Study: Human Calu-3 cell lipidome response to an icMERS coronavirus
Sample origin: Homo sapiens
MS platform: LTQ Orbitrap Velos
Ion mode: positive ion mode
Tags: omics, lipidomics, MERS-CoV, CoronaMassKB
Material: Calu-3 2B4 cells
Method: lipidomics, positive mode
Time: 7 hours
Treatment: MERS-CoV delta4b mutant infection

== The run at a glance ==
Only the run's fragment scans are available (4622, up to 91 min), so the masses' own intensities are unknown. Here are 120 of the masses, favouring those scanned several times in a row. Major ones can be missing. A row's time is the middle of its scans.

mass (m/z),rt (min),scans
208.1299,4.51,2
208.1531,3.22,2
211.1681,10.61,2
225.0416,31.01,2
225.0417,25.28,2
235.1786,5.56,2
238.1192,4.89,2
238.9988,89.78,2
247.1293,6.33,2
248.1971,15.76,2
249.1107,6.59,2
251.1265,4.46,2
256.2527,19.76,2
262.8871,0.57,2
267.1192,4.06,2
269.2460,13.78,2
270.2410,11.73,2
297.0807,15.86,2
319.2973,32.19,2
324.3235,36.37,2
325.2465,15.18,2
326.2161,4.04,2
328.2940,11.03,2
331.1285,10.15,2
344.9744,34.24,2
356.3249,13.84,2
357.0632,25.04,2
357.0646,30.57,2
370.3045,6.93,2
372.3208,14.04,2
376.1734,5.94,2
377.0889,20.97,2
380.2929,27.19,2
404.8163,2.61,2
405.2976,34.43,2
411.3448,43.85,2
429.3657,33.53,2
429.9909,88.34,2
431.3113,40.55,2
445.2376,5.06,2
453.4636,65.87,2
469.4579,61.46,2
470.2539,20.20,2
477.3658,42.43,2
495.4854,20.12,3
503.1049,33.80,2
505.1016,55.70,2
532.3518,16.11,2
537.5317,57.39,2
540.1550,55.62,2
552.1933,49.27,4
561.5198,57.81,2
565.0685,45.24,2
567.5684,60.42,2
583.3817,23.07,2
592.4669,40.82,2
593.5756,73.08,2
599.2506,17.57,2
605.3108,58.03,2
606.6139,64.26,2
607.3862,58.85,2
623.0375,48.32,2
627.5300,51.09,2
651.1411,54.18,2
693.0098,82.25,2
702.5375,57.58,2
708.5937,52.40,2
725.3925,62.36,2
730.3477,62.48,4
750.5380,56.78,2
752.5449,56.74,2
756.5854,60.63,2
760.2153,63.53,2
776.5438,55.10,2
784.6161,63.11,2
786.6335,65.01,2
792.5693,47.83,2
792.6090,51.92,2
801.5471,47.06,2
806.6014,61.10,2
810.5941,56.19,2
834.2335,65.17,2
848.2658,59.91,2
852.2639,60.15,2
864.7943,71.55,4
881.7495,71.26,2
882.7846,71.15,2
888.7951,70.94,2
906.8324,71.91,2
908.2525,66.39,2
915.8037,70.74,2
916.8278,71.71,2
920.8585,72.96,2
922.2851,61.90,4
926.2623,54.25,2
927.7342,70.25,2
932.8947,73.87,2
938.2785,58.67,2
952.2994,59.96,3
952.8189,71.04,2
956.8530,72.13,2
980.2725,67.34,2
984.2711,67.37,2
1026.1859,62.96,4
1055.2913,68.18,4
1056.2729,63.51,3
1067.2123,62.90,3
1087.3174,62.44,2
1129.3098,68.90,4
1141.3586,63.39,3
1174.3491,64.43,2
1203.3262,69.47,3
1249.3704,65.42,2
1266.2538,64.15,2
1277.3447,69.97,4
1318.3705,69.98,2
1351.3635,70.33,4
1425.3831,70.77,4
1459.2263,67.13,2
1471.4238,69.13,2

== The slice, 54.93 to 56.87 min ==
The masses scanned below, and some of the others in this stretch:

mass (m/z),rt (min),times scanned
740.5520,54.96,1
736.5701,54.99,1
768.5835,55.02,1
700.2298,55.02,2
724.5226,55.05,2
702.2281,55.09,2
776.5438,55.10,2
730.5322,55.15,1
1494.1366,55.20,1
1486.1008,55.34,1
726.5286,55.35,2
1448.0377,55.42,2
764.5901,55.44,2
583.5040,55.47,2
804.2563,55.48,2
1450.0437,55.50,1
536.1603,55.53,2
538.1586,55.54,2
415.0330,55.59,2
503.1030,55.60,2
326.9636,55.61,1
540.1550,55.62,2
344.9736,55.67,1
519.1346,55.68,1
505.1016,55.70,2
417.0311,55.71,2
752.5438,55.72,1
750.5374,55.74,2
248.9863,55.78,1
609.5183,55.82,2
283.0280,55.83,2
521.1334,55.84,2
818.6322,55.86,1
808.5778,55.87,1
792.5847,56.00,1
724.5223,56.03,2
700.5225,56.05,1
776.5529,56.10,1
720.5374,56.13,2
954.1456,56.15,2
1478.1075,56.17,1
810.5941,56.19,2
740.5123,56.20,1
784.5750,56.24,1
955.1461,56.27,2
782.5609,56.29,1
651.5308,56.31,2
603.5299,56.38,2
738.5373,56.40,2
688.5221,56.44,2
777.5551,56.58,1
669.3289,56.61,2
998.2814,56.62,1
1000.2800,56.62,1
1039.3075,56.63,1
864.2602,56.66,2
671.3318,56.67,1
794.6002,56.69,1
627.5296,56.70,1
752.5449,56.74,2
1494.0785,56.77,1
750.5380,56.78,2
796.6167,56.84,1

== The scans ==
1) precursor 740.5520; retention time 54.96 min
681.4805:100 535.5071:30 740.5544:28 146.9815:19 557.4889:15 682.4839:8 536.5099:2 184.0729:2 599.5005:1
A weak lead: PC O-32:1, C40H80NO7P, [M+Na]+.
Annotated peaks: 146.9815 C2H5NaO4P+; 535.5071 C35H67O3+; 557.4889 C35H66NaO3+; 681.4805 C37H71NaO7P+ (loss of C3H9N); 740.5544 C40H80NNaO7P+ (precursor)

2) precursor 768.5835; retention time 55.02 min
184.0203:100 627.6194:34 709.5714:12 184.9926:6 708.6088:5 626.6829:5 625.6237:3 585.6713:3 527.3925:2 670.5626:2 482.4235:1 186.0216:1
Tentative composition C44H83NO7P+. A better scan would help confirm this. Much of the strong signal is not assigned to this ion.

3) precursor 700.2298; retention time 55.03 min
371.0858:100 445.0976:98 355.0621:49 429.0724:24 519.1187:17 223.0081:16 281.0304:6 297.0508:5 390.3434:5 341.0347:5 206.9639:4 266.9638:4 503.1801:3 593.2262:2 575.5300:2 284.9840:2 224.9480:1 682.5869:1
Reads as siloxane background ion. A better scan would help confirm this.

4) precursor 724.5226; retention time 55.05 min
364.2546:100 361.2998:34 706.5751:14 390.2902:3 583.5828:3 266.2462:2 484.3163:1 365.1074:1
Tentative composition C41H75NO7P+.

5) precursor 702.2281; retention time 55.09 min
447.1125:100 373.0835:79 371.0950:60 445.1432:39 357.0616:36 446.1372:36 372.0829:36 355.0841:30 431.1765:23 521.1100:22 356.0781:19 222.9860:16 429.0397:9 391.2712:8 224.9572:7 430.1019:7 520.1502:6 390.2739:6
Reads as siloxane background ion. A better scan would help confirm this.

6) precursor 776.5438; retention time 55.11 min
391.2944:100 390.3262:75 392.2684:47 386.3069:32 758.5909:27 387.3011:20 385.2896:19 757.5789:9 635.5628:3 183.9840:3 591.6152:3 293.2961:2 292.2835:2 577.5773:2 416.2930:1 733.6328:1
Tentative composition C45H77NO7P+. The selected precursor is its M+2 isotope peak.

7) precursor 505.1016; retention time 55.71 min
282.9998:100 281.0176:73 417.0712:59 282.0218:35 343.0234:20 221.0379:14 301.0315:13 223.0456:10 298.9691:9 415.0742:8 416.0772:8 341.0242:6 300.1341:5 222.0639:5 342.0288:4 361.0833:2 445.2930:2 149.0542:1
Reads as siloxane background ion. A better scan would help confirm this.

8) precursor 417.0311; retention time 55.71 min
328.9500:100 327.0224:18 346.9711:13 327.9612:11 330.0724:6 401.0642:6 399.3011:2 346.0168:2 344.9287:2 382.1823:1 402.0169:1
Reads as inorganic or metal-containing ion. A better scan would help confirm this.

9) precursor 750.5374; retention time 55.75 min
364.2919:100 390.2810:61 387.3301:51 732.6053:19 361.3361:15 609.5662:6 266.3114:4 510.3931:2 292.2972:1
Tentative composition C43H77NO7P+. A better scan would help confirm this.

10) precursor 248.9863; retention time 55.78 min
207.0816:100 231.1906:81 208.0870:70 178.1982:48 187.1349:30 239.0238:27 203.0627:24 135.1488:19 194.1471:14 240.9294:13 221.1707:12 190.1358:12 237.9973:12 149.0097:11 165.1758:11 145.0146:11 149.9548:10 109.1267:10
Reads as inorganic or metal-containing ion. A better scan would help confirm this.

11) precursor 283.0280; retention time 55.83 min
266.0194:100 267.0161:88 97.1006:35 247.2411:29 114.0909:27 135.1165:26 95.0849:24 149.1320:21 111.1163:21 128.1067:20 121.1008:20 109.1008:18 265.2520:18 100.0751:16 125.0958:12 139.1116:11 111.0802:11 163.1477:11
No annotation.

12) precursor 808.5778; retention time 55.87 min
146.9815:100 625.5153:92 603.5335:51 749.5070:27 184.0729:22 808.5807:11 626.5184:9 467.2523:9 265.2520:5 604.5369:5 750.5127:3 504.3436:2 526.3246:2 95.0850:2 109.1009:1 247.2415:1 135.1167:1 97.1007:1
The ion is C44H84NNaO8P+. Class: Glycerophospholipids.
Annotated peaks: 146.9815 C2H5NaO4P+; 265.2520 C18H33O+; 467.2523 C23H41NaO6P+; 603.5335 C39H71O4+; 749.5070 C41H75NaO8P+ (loss of C3H9N); 808.5807 C44H84NNaO8P+ (precursor)

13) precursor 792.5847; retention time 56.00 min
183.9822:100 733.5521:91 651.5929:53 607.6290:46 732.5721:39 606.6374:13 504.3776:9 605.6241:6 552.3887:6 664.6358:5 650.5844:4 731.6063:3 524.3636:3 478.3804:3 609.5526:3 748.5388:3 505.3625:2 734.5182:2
Tentative composition C46H83NO7P+. A better scan would help confirm this.

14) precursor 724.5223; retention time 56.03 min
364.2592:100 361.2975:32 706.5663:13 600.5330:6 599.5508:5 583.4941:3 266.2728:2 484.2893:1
Tentative composition C41H75NO7P+. Class: Glycerophospholipids.
Annotated peaks: 361.2975 C23H39NO2+•; 364.2592 C18H39NO4P+; 600.5330 C39H70NO3+

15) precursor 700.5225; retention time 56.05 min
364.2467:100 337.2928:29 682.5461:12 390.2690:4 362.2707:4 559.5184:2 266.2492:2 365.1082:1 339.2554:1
Tentative composition C39H75NO7P+. A better scan would help confirm this.
Annotated peaks: 364.2467 C21H34NO4+

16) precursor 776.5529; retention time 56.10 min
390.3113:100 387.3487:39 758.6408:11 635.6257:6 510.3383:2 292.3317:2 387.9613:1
Tentative composition C45H79NO7P+. A better scan would help confirm this.
Annotated peaks: 387.3487 C26H45NO+•; 390.3113 C21H45NO3P+

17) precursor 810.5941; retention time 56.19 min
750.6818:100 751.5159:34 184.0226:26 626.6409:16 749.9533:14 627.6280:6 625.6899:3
The ion is C46H85NO8P+. A better scan would help confirm this. Much of the strong signal is not assigned to this ion.

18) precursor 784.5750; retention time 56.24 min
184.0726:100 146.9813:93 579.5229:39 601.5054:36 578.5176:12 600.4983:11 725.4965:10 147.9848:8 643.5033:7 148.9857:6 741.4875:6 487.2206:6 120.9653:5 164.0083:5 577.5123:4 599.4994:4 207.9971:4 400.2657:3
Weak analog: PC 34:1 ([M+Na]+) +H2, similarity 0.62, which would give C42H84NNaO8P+.

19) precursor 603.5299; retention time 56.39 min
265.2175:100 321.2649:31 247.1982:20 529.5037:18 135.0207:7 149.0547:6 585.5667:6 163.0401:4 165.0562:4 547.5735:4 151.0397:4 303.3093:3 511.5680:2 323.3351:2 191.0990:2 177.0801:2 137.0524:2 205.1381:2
The ion is C39H71O4+. A better scan would help confirm this.

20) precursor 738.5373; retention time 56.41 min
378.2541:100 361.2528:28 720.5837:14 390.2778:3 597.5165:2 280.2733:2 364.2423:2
Tentative composition C42H77NO7P+. Class: Glycerophospholipids. A better scan would help confirm this.
Annotated peaks: 361.2528 C26H33O+

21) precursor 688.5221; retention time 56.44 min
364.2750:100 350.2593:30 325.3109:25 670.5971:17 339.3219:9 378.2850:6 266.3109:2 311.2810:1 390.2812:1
C38H75NO7P+; most likely C38H74NO7P as [M+H]+. No structure assigned. Class: Glycerophospholipids. A better scan would help confirm this.

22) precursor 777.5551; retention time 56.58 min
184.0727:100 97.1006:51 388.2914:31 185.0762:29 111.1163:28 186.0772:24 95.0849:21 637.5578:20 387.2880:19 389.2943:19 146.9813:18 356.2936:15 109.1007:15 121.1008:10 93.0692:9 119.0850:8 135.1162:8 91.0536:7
Fragments with one fitting formula: 135.1162 C10H15+, 121.1008 C9H13+, 119.0850 C9H11+, 111.1163 C8H15+, 109.1007 C8H13+, 97.1006 C7H13+, 95.0849 C7H11+, 93.0692 C7H9+, 91.0536 C7H7+.

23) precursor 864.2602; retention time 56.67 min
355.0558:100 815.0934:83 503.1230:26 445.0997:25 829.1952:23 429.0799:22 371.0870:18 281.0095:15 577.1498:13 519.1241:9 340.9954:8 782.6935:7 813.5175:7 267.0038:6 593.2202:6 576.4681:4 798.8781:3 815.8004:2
Reads as siloxane background ion. A better scan would help confirm this.

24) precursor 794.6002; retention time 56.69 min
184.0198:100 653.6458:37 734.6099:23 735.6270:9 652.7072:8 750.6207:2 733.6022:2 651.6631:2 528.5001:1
Tentative composition C46H85NO7P+. A better scan would help confirm this. Much of the strong signal is not assigned to this ion.

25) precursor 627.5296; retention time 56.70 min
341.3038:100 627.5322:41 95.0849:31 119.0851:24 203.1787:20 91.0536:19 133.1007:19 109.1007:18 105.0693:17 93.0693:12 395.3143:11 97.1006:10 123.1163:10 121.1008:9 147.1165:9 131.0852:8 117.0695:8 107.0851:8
C41H71O4+; most likely C41H72O5 as [M+H-H2O]+. No structure assigned. Class: Glycerolipids.
Annotated peaks: 91.0536 C7H7+; 93.0693 C7H9+; 95.0849 C7H11+; 97.1006 C7H13+; 105.0693 C8H9+; 107.0851 C8H11+; 109.1007 C8H13+; 117.0695 C9H9+; 119.0851 C9H11+; 121.1008 C9H13+; 123.1163 C9H15+; 131.0852 C10H11+; 133.1007 C10H13+; 147.1165 C11H15+; 203.1787 C15H23+; 341.3038 C21H41O3+; 395.3143 C24H43O4+; 627.5322 C41H71O4+ (precursor)

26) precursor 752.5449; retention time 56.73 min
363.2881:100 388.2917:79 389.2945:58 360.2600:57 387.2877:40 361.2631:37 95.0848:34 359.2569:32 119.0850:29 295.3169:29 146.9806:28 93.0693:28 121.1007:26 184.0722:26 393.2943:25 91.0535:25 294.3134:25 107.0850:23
Fragments with one fitting formula: 121.1007 C9H13+, 119.0850 C9H11+, 107.0850 C8H11+, 95.0848 C7H11+, 93.0693 C7H9+, 91.0535 C7H7+.

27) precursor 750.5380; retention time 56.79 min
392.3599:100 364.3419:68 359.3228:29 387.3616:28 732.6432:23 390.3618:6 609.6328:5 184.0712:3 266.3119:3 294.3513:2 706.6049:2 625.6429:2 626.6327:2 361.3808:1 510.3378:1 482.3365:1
The ion is C43H77NO7P+. A better scan would help confirm this.

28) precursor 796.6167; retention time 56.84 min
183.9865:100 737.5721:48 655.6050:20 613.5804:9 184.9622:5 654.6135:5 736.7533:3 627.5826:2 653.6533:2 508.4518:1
Tentative composition C46H87NO7P+. A better scan would help confirm this.

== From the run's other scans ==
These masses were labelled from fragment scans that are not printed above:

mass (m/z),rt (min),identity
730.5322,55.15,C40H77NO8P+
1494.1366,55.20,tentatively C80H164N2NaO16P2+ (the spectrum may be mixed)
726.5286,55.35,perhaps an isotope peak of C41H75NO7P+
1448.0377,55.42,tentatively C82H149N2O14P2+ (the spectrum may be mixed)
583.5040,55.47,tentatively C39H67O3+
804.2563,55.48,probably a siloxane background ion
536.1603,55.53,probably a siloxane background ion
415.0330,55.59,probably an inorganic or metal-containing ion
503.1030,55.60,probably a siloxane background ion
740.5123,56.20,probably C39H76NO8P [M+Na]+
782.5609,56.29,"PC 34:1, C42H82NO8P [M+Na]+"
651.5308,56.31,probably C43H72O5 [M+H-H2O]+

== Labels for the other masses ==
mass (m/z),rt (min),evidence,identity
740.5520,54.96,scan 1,"tentatively PC O-32:1, C40H80NO7P [M+Na]+"
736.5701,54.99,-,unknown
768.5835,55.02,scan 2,tentatively C44H83NO7P+ (the spectrum may be mixed)
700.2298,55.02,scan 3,probably a siloxane background ion
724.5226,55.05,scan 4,tentatively C41H75NO7P+
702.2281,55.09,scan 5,probably a siloxane background ion
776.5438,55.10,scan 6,perhaps an isotope peak of C45H77NO7P+
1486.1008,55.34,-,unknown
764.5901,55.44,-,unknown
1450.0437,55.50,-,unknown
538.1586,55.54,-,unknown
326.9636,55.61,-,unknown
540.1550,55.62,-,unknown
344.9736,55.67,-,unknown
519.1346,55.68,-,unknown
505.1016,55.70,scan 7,probably a siloxane background ion
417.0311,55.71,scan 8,probably an inorganic or metal-containing ion
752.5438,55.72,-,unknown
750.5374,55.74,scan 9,tentatively C43H77NO7P+
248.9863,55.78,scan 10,probably an inorganic or metal-containing ion
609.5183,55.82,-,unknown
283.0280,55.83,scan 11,unknown
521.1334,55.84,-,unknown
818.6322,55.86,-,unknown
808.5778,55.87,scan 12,C44H84NNaO8P+
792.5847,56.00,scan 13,tentatively C46H83NO7P+
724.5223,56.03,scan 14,tentatively C41H75NO7P+
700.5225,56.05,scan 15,tentatively C39H75NO7P+
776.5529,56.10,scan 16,tentatively C45H79NO7P+
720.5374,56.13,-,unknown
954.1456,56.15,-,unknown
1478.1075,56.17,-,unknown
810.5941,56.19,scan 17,probably C46H85NO8P+ (the spectrum may be mixed)
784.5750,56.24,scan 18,unknown
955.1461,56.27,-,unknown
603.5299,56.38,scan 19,probably C39H71O4+
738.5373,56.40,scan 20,tentatively C42H77NO7P+
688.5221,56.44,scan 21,probably C38H74NO7P [M+H]+
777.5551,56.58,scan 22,unknown
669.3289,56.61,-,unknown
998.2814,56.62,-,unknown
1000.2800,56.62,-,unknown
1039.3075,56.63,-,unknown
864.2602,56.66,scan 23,probably a siloxane background ion
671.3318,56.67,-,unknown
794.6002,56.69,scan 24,tentatively C46H85NO7P+ (the spectrum may be mixed)
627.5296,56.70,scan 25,probably C41H72O5 [M+H-H2O]+
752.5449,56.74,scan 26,unknown
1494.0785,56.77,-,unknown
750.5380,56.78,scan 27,probably C43H77NO7P+
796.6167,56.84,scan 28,tentatively C46H87NO7P+